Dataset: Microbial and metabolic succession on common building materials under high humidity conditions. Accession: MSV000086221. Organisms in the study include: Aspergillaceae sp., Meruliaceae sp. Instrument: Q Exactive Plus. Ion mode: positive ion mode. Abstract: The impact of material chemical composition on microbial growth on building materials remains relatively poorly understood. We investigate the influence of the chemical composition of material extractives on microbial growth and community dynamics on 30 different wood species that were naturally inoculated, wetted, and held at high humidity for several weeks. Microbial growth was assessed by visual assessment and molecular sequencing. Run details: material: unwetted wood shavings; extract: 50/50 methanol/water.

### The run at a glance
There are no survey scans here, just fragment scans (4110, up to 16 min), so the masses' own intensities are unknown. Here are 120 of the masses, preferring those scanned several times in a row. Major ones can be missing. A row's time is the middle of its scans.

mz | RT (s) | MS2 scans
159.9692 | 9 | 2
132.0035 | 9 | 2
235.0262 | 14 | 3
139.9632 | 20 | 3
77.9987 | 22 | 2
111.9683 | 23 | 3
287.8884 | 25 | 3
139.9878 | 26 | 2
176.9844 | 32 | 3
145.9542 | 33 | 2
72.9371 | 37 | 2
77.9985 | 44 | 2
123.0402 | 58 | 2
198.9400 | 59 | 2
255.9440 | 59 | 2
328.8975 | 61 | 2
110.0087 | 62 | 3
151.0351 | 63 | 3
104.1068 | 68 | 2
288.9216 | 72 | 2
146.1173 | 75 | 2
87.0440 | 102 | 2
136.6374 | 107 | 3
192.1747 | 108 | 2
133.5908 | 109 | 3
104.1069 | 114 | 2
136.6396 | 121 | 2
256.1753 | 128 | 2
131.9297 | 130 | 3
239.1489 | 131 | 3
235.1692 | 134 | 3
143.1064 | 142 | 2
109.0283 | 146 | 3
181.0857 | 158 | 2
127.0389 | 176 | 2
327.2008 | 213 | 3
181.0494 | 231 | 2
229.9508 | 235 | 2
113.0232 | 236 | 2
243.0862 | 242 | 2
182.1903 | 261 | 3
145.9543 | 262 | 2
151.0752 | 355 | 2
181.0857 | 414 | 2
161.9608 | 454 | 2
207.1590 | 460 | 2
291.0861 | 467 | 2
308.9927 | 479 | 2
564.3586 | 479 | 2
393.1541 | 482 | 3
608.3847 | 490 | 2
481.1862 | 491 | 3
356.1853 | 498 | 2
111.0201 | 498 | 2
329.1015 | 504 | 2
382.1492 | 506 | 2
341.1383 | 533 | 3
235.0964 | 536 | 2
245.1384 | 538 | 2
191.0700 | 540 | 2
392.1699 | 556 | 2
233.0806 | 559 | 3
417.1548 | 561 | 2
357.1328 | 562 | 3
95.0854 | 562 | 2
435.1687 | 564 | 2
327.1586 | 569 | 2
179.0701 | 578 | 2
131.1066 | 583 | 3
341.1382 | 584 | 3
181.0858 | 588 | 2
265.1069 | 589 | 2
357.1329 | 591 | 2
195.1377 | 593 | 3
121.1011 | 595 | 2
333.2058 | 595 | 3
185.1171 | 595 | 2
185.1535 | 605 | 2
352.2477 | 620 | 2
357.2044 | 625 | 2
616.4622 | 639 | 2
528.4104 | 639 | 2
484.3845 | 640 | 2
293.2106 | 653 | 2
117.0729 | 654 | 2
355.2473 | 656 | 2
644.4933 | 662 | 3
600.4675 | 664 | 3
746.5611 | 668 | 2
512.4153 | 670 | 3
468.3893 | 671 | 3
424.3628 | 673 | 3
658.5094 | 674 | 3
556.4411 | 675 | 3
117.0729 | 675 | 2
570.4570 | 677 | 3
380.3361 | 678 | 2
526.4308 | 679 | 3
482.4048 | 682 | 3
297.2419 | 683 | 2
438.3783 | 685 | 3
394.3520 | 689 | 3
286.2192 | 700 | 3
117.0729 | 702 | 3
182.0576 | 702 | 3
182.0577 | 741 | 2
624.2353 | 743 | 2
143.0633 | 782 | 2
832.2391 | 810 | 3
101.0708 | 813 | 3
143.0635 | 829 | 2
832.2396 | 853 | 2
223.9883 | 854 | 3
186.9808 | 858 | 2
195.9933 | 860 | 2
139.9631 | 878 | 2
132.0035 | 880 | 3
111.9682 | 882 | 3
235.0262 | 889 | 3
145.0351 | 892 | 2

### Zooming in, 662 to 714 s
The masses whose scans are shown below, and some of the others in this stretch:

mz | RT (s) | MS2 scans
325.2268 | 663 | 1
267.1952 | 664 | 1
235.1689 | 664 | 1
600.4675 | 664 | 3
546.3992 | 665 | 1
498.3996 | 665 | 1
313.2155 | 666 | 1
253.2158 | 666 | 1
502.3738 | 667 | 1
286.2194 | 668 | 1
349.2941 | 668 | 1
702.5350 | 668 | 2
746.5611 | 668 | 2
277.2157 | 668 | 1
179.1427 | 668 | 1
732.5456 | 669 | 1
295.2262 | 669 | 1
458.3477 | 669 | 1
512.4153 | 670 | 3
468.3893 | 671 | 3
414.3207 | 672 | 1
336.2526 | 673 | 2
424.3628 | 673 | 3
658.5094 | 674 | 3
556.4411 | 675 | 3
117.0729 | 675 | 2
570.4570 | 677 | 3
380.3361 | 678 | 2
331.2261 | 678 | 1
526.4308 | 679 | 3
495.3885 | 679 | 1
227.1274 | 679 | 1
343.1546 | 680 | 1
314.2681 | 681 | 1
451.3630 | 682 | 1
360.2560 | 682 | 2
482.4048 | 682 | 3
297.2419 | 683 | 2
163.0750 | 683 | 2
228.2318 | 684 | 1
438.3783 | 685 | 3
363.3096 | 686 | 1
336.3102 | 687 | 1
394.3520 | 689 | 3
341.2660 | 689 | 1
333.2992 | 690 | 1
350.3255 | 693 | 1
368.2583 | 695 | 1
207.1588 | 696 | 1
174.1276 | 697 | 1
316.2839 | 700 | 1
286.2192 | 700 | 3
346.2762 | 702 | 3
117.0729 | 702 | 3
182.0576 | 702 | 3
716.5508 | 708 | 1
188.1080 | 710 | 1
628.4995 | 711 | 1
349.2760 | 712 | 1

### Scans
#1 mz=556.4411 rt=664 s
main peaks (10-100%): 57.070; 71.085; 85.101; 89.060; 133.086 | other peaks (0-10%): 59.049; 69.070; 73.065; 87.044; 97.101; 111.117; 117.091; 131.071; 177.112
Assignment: [M+NH4]+ of C28H58O9; probably Octaethylene glycol monododecyl ether, CCCCCCCCCCCCOCCOCCOCCOCCOCCOCCOCCOCCO or a near isomer. Likely class: Organooxygen compounds.
Annotated peaks:
- 57.070 = C4H9+
- 59.049 = C3H7O+
- 69.070 = C5H9+
- 71.085 = C5H11+
- 73.065 = C4H9O+
- 85.101 = C6H13+
- 87.044 = C4H7O2+
- 89.060 = C4H9O2+
- 97.101 = C7H13+
- 117.091 = C6H13O2+
- 133.086 = C6H13O3+
- 177.112 = C8H17O4+

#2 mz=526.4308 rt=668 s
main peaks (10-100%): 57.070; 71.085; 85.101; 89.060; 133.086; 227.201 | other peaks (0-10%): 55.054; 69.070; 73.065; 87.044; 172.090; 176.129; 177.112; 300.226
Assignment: Likely formula C27H56O8 ([M+NH4]+, ion C27H60NO8+). Likely class: Organooxygen compounds.
Ranked candidates for C27H56O8 [M+NH4]+:
- CCCCCCCCCCCCCOCCOCCOCCOCCOCCOCCOCCO 45%
- CC(C)CCCCCCCCCCOCCOCCOCCOCCOCCOCCOCCO 8%
- CCCCCCCCCCCOCCOCCOCCOCCOCCOCCOCCOCC (in silico) 4%
- CCCCCCCCCCCCOCC(C)OCCOCCOCCOCCOCCOCCO 3%
- not listed 40%
Annotated peaks:
- 55.054 = C4H7+
- 57.070 = C4H9+
- 69.070 = C5H9+
- 71.085 = C5H11+
- 73.065 = C4H9O+
- 85.101 = C6H13+
- 87.044 = C4H7O2+
- 176.129 = C8H18NO3+
- 227.201 = C14H27O2+

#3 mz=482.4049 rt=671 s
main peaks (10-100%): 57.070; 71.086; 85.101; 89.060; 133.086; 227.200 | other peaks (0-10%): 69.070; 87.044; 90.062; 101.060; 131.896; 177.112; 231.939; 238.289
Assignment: Likely formula C25H52O7 ([M+NH4]+, ion C25H56NO7+). Likely class: Organooxygen compounds.
Annotated peaks:
- 57.070 = C4H9+
- 69.070 = C5H9+
- 71.086 = C5H11+
- 85.101 = C6H13+
- 87.044 = C4H7O2+
- 101.060 = C5H9O2+
- 227.200 = C14H27O2+

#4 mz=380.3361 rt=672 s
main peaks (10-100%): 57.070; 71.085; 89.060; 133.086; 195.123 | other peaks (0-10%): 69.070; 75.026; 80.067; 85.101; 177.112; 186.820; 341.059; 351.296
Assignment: [M+NH4]+ of C20H42O5; probably 3,6,9,12-Tetraoxatetracosan-1-ol, CCCCCCCCCCCCOCCOCCOCCOCCO or a near isomer. Likely class: Organooxygen compounds.
Annotated peaks:
- 57.070 = C4H9+
- 69.070 = C5H9+
- 71.085 = C5H11+
- 85.101 = C6H13+
- 195.123 = C8H19O5+

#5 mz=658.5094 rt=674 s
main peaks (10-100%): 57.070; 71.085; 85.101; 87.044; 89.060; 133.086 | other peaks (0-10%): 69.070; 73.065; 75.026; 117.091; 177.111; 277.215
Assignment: Tentatively C13-Alcohol-10-ethoxylate, CCCCCCCCCCCCCOCCOCCOCCOCCOCCOCCOCCOCCOCCOCCO or a related isomer (C33H68O11, [M+NH4]+). Likely class: Organooxygen compounds.
Ranked candidates for C33H68O11 [M+NH4]+:
- C13-Alcohol-10-ethoxylate, CCCCCCCCCCCCCOCCOCCOCCOCCOCCOCCOCCOCCOCCOCCO 38%
- CC(C)CCCCCCCCCCOCCOCCOCCOCCOCCOCCOCCOCCOCCOCCO 4%
- not listed 58%
Annotated peaks:
- 57.070 = C4H9+
- 69.070 = C5H9+
- 71.085 = C5H11+
- 73.065 = C4H9O+
- 85.101 = C6H13+
- 87.044 = C4H7O2+
- 89.060 = C4H9O2+
- 117.091 = C6H13O2+
- 133.086 = C6H13O3+
- 177.111 = C8H17O4+
- 277.215 = C18H29O2+

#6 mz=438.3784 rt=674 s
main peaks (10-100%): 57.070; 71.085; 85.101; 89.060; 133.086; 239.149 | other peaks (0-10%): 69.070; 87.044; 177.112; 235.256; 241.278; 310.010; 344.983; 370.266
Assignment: Likely formula C23H48O6 ([M+NH4]+, ion C23H52NO6+). Likely class: Organooxygen compounds.
Annotated peaks:
- 57.070 = C4H9+
- 69.070 = C5H9+
- 71.085 = C5H11+
- 85.101 = C6H13+
- 87.044 = C4H7O2+
- 239.149 = C10H23O6+

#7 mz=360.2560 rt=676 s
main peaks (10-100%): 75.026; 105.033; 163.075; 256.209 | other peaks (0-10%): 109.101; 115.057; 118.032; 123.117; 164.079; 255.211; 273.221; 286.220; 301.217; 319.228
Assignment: Candidate ion formulas, none certain: C19H38NO3S+, score 0.77. If right, neutral C19H37NO3S, [M+H]+. If C19H38NO3S+: assigned ions: 286.220 C16H32NOS+, 273.221 C19H29O+, 256.209 C15H30NS+, 255.211 C19H27+, 163.075 C10H11O2+, 118.032 C4H8NOS+, 105.033 C7H5O+, 75.026 C3H7S+.

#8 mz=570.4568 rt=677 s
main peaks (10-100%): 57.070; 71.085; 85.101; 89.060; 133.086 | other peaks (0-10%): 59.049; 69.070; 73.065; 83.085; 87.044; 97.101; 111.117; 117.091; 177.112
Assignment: Tentatively CCCCCCCCCCCCCOCCOCCOCCOCCOCCOCCOCCOCCO or a related isomer (C29H60O9, [M+NH4]+). Likely class: Organooxygen compounds.
Annotated peaks:
- 57.070 = C4H9+
- 59.049 = C3H7O+
- 69.070 = C5H9+
- 71.085 = C5H11+
- 73.065 = C4H9O+
- 85.101 = C6H13+
- 87.044 = C4H7O2+
- 89.060 = C4H9O2+
- 117.091 = C6H13O2+
- 133.086 = C6H13O3+
- 177.112 = C8H17O4+

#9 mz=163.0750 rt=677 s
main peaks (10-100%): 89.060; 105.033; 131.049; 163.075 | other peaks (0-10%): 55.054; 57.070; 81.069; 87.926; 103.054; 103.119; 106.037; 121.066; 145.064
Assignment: Ion formula C10H11O2+; adduct and structure open.
Annotated peaks:
- 55.054 = C4H7+
- 105.033 = C7H5O+
- 131.049 = C9H7O+
- 145.064 = C10H9O+
- 163.075 = C10H11O2+ (precursor)

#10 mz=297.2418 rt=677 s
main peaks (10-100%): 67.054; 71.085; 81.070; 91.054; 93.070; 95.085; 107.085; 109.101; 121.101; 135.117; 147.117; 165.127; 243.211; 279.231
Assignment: Ion formula C18H33O3+; adduct and structure open.
Annotated peaks:
- 67.054 = C5H7+
- 71.085 = C5H11+
- 81.070 = C6H9+
- 91.054 = C7H7+
- 93.070 = C7H9+
- 95.085 = C7H11+
- 107.085 = C8H11+
- 109.101 = C8H13+
- 121.101 = C9H13+
- 135.117 = C10H15+
- 147.117 = C11H15+
- 165.127 = C11H17O+
- 243.211 = C18H27+
- 279.231 = C18H31O2+

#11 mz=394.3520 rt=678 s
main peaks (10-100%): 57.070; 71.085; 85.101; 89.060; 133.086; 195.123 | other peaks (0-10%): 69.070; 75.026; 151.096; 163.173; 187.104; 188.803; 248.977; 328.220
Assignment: Likely formula C21H44O5 ([M+NH4]+, ion C21H48NO5+). Likely class: Organooxygen compounds.
Annotated peaks:
- 57.070 = C4H9+
- 69.070 = C5H9+
- 71.085 = C5H11+
- 85.101 = C6H13+
- 151.096 = C6H15O4+
- 195.123 = C8H19O5+

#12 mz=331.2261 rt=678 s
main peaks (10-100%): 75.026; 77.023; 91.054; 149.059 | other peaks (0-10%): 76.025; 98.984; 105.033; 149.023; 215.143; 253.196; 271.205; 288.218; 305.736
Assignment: Likely formula C21H30O3 ([M+H]+, ion C21H31O3+).
Annotated peaks:
- 77.023 = C2H5O3+
- 91.054 = C7H7+
- 149.023 = C8H5O3+
- 149.059 = C9H9O2+
- 271.205 = C19H27O+

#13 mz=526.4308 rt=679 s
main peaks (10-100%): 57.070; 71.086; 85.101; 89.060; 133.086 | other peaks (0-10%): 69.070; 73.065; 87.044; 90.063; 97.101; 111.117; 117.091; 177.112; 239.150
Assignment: Tentatively CCCCCCCCCCCCCOCCOCCOCCOCCOCCOCCOCCO or a related isomer (C27H56O8, [M+NH4]+). Likely class: Organooxygen compounds.
Annotated peaks:
- 57.070 = C4H9+
- 69.070 = C5H9+
- 71.086 = C5H11+
- 85.101 = C6H13+
- 87.044 = C4H7O2+
- 117.091 = C6H13O2+

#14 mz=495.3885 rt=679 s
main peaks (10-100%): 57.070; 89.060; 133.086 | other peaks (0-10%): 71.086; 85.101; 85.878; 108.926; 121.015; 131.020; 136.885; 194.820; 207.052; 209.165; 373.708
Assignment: Ion formula C26H55O8+; adduct and structure open. Another ion of the same compound would help confirm this.
Annotated peaks:
- 57.070 = C4H9+
- 71.086 = C5H11+
- 85.101 = C6H13+
- 89.060 = C4H9O2+
- 133.086 = C6H13O3+

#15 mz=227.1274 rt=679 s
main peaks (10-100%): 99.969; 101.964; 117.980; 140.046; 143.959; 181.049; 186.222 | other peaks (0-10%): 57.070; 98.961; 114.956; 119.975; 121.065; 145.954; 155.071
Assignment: Ion formula probably C12H19O4+. Another ion of the same compound would help confirm this. Some main peaks are unassigned, so the spectrum may be mixed.

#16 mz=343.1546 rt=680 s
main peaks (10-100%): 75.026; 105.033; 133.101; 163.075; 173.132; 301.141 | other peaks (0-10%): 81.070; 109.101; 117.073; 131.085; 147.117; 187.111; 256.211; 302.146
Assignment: [M+H]+ of C20H22O5; probably Di(propylene glycol) dibenzoate, CC(COCC(C)OC(=O)c1ccccc1)OC(=O)c1ccccc1 or a near isomer.
Ranked candidates for C20H22O5 [M+H]+:
- Di(propylene glycol) dibenzoate, CC(COCC(C)OC(=O)c1ccccc1)OC(=O)c1ccccc1 39%
- 2-(2-benzoyloxypropoxy)propyl benzoate, CC(COC(=O)c1ccccc1)OCC(C)OC(=O)c1ccccc1 23%
- 3-(3-benzoyloxypropoxy)propyl benzoate, O=C(OCCCOCCCOC(=O)c1ccccc1)c1ccccc1 11%
- 3-(2-benzoyloxypropoxy)propyl benzoate, CC(COCCCOC(=O)c1ccccc1)OC(=O)c1ccccc1 3%
- not listed 24%
Annotated peaks:
- 81.070 = C6H9+
- 105.033 = C7H5O+
- 109.101 = C8H13+
- 131.085 = C10H11+
- 133.101 = C10H13+
- 147.117 = C11H15+
- 163.075 = C10H11O2+
- 173.132 = C13H17+
- 187.111 = C13H15O+
- 301.141 = C18H21O4+

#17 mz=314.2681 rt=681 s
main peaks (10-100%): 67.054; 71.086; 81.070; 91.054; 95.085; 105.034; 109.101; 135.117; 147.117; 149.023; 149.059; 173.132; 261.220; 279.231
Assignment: Ion formula C18H36NO3+; adduct and structure open.
Annotated peaks:
- 67.054 = C5H7+
- 71.086 = C5H11+
- 81.070 = C6H9+
- 91.054 = C7H7+
- 95.085 = C7H11+
- 105.034 = C7H5O+
- 109.101 = C8H13+
- 135.117 = C10H15+
- 147.117 = C11H15+
- 261.220 = C18H29O+
- 279.231 = C18H31O2+

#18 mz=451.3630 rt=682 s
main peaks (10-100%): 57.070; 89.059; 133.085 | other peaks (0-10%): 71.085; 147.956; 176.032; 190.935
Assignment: Tentatively Hexaethylene glycol monododecyl ether, CCCCCCCCCCCCOCCOCCOCCOCCOCCOCCO or a related isomer (C24H50O7, [M+H]+). Likely class: Organooxygen compounds.
Annotated peaks:
- 57.070 = C4H9+
- 71.085 = C5H11+

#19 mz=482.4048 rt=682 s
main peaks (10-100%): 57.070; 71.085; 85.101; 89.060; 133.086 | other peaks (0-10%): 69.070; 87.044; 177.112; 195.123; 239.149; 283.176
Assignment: Likely formula C25H52O7 ([M+NH4]+, ion C25H56NO7+). Likely class: Organooxygen compounds.
Annotated peaks:
- 57.070 = C4H9+
- 69.070 = C5H9+
- 71.085 = C5H11+
- 85.101 = C6H13+
- 283.176 = C12H27O7+

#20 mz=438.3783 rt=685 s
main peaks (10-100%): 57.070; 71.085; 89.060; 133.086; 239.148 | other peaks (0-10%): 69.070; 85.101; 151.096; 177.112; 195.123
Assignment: Likely formula C23H48O6 ([M+NH4]+, ion C23H52NO6+). Likely class: Organooxygen compounds.
Annotated peaks:
- 57.070 = C4H9+
- 71.085 = C5H11+
- 85.101 = C6H13+
- 151.096 = C6H15O4+
- 195.123 = C8H19O5+
- 239.148 = C10H23O6+

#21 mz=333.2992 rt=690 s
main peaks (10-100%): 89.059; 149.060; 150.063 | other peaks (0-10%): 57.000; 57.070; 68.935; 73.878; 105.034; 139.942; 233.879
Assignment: Likely formula C19H40O4 ([M+H]+, ion C19H41O4+).

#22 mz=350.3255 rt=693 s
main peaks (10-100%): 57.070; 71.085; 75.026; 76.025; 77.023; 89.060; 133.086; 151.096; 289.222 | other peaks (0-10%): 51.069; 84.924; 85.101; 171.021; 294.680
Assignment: Tentatively 2-[2-(2-tridecoxyethoxy)ethoxy]ethanol, CCCCCCCCCCCCCOCCOCCOCCO or a related isomer (C19H40O4, [M+NH4]+).
Annotated peaks:
- 57.070 = C4H9+
- 71.085 = C5H11+
- 77.023 = C2H5O3+
- 85.101 = C6H13+
- 151.096 = C6H15O4+

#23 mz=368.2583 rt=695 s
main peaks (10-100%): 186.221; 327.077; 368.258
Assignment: Ion formula probably C24H34NO2+. This scan alone may not settle the call.

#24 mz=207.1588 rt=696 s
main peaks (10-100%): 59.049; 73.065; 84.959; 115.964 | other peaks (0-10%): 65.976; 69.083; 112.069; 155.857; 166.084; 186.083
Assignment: Ion formula probably C10H23O4+. This scan alone may not settle the call.
Ranked candidates for C10H22O4 [M+H]+:
- COCC(C)OCC(C)OCC(C)O 14%
- not listed 86%
Annotated peaks:
- 59.049 = C3H7O+
- 73.065 = C4H9O+

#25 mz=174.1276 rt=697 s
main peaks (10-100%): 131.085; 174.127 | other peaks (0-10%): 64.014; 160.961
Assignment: Ion formula C12H16N+; adduct and structure open.
Annotated peaks:
- 131.085 = C10H11+
- 174.127 = C12H16N+ (precursor)

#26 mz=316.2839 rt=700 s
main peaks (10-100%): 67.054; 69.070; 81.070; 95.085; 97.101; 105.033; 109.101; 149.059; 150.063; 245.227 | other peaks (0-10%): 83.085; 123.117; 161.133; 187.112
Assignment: Ion formula probably C18H38NO3+.
Annotated peaks:
- 67.054 = C5H7+
- 69.070 = C5H9+
- 81.070 = C6H9+
- 83.085 = C6H11+
- 95.085 = C7H11+
- 97.101 = C7H13+
- 109.101 = C8H13+
- 123.117 = C9H15+
- 161.133 = C12H17+
- 245.227 = C18H29+

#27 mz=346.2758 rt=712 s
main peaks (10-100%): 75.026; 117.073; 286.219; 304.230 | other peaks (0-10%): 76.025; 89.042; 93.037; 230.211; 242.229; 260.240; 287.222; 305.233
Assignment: Precursor loses C3H6 to 304.230. Candidate ion formulas, none certain: C19H40NO2S+, score 0.13.

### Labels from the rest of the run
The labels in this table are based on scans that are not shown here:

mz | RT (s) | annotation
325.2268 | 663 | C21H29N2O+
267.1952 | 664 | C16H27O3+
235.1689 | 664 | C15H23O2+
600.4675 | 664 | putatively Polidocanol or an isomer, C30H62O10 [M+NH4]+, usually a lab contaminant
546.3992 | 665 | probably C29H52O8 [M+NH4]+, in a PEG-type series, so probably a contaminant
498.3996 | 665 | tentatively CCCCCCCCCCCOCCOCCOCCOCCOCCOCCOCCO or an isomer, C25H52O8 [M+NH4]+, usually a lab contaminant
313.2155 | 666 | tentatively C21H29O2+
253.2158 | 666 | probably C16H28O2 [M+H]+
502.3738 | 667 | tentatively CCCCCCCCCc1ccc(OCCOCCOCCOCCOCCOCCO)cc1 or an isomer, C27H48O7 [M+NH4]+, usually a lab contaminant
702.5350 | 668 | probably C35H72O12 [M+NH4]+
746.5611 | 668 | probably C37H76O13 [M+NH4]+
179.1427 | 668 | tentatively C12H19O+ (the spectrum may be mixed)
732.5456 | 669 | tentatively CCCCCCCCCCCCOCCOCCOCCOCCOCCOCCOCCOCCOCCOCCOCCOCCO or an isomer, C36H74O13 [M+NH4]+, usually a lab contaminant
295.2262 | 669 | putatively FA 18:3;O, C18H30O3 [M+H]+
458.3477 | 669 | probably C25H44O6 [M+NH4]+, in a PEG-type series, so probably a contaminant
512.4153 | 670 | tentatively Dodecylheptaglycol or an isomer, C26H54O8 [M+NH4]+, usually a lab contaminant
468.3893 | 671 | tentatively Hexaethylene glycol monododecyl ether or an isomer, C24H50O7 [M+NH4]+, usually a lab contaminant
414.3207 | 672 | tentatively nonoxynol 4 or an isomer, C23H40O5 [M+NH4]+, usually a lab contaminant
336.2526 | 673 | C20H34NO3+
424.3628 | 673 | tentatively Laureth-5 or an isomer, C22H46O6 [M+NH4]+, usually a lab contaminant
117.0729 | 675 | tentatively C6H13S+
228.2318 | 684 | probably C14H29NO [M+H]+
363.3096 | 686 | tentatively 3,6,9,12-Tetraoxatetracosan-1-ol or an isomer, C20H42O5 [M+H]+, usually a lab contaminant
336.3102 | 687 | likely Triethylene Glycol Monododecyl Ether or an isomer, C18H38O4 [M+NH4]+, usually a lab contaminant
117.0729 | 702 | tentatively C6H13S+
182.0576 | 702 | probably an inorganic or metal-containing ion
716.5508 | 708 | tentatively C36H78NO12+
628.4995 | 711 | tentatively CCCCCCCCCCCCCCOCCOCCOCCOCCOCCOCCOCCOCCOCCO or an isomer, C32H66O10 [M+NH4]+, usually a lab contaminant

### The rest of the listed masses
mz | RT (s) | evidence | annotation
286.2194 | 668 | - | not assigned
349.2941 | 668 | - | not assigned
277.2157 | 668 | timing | probably [M+H-H2O]+ of the molecule that gives 295.2262 (putatively FA 18:3;O)
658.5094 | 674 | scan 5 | tentatively C13-Alcohol-10-ethoxylate or an isomer, C33H68O11 [M+NH4]+, usually a lab contaminant
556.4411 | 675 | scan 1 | likely Octaethylene glycol monododecyl ether or an isomer, C28H58O9 [M+NH4]+, usually a lab contaminant
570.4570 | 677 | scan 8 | tentatively CCCCCCCCCCCCCOCCOCCOCCOCCOCCOCCOCCOCCO or an isomer, C29H60O9 [M+NH4]+, usually a lab contaminant
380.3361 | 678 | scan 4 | likely 3,6,9,12-Tetraoxatetracosan-1-ol or an isomer, C20H42O5 [M+NH4]+, usually a lab contaminant
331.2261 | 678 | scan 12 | probably C21H30O3 [M+H]+
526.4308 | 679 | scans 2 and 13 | tentatively CCCCCCCCCCCCCOCCOCCOCCOCCOCCOCCOCCO or an isomer, C27H56O8 [M+NH4]+, usually a lab contaminant
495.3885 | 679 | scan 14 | probably C26H55O8+
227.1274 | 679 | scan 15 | tentatively C12H19O4+ (the spectrum may be mixed)
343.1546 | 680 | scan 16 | likely Di(propylene glycol) dibenzoate or an isomer, C20H22O5 [M+H]+, usually a lab contaminant
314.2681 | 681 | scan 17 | C18H36NO3+
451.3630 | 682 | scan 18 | tentatively Hexaethylene glycol monododecyl ether or an isomer, C24H50O7 [M+H]+, usually a lab contaminant
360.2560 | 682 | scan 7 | not assigned
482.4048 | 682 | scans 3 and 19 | probably C25H52O7 [M+NH4]+, in a PEG-type series, so probably a contaminant
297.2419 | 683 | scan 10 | C18H33O3+
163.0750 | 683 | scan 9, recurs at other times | C10H11O2+ (perhaps background, or a peak's tail)
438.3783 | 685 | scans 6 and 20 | probably C23H48O6 [M+NH4]+, in a PEG-type series, so probably a contaminant
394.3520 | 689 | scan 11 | probably C21H44O5 [M+NH4]+, in a PEG-type series, so probably a contaminant
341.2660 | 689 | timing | probably [M+Na]+ of the molecule that gives 336.3102 (likely Triethylene Glycol Monododecyl Ether or an isomer), usually a lab contaminant
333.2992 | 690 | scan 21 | probably C19H40O4 [M+H]+
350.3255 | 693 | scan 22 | tentatively 2-[2-(2-tridecoxyethoxy)ethoxy]ethanol or an isomer, C19H40O4 [M+NH4]+, usually a lab contaminant
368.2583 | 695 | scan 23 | tentatively C24H34NO2+
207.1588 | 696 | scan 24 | tentatively C10H23O4+
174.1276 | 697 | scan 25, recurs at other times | C12H16N+ (perhaps background, or a peak's tail)
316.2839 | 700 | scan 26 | tentatively C18H38NO3+
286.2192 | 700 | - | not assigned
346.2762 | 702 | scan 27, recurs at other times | not assigned (perhaps background, or a peak's tail)
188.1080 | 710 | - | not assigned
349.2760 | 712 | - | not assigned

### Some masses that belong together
- At 669 s, 2 masses probably come from one molecule, putatively FA 18:3;O (C18H30O3): 295.2262 [M+H]+ and 277.2157 [M+H-H2O]+.
- At 687 s, 2 masses probably come from one molecule, likely Triethylene Glycol Monododecyl Ether or an isomer (C18H38O4), usually a lab contaminant: 336.3102 [M+NH4]+ and 341.2660 [M+Na]+.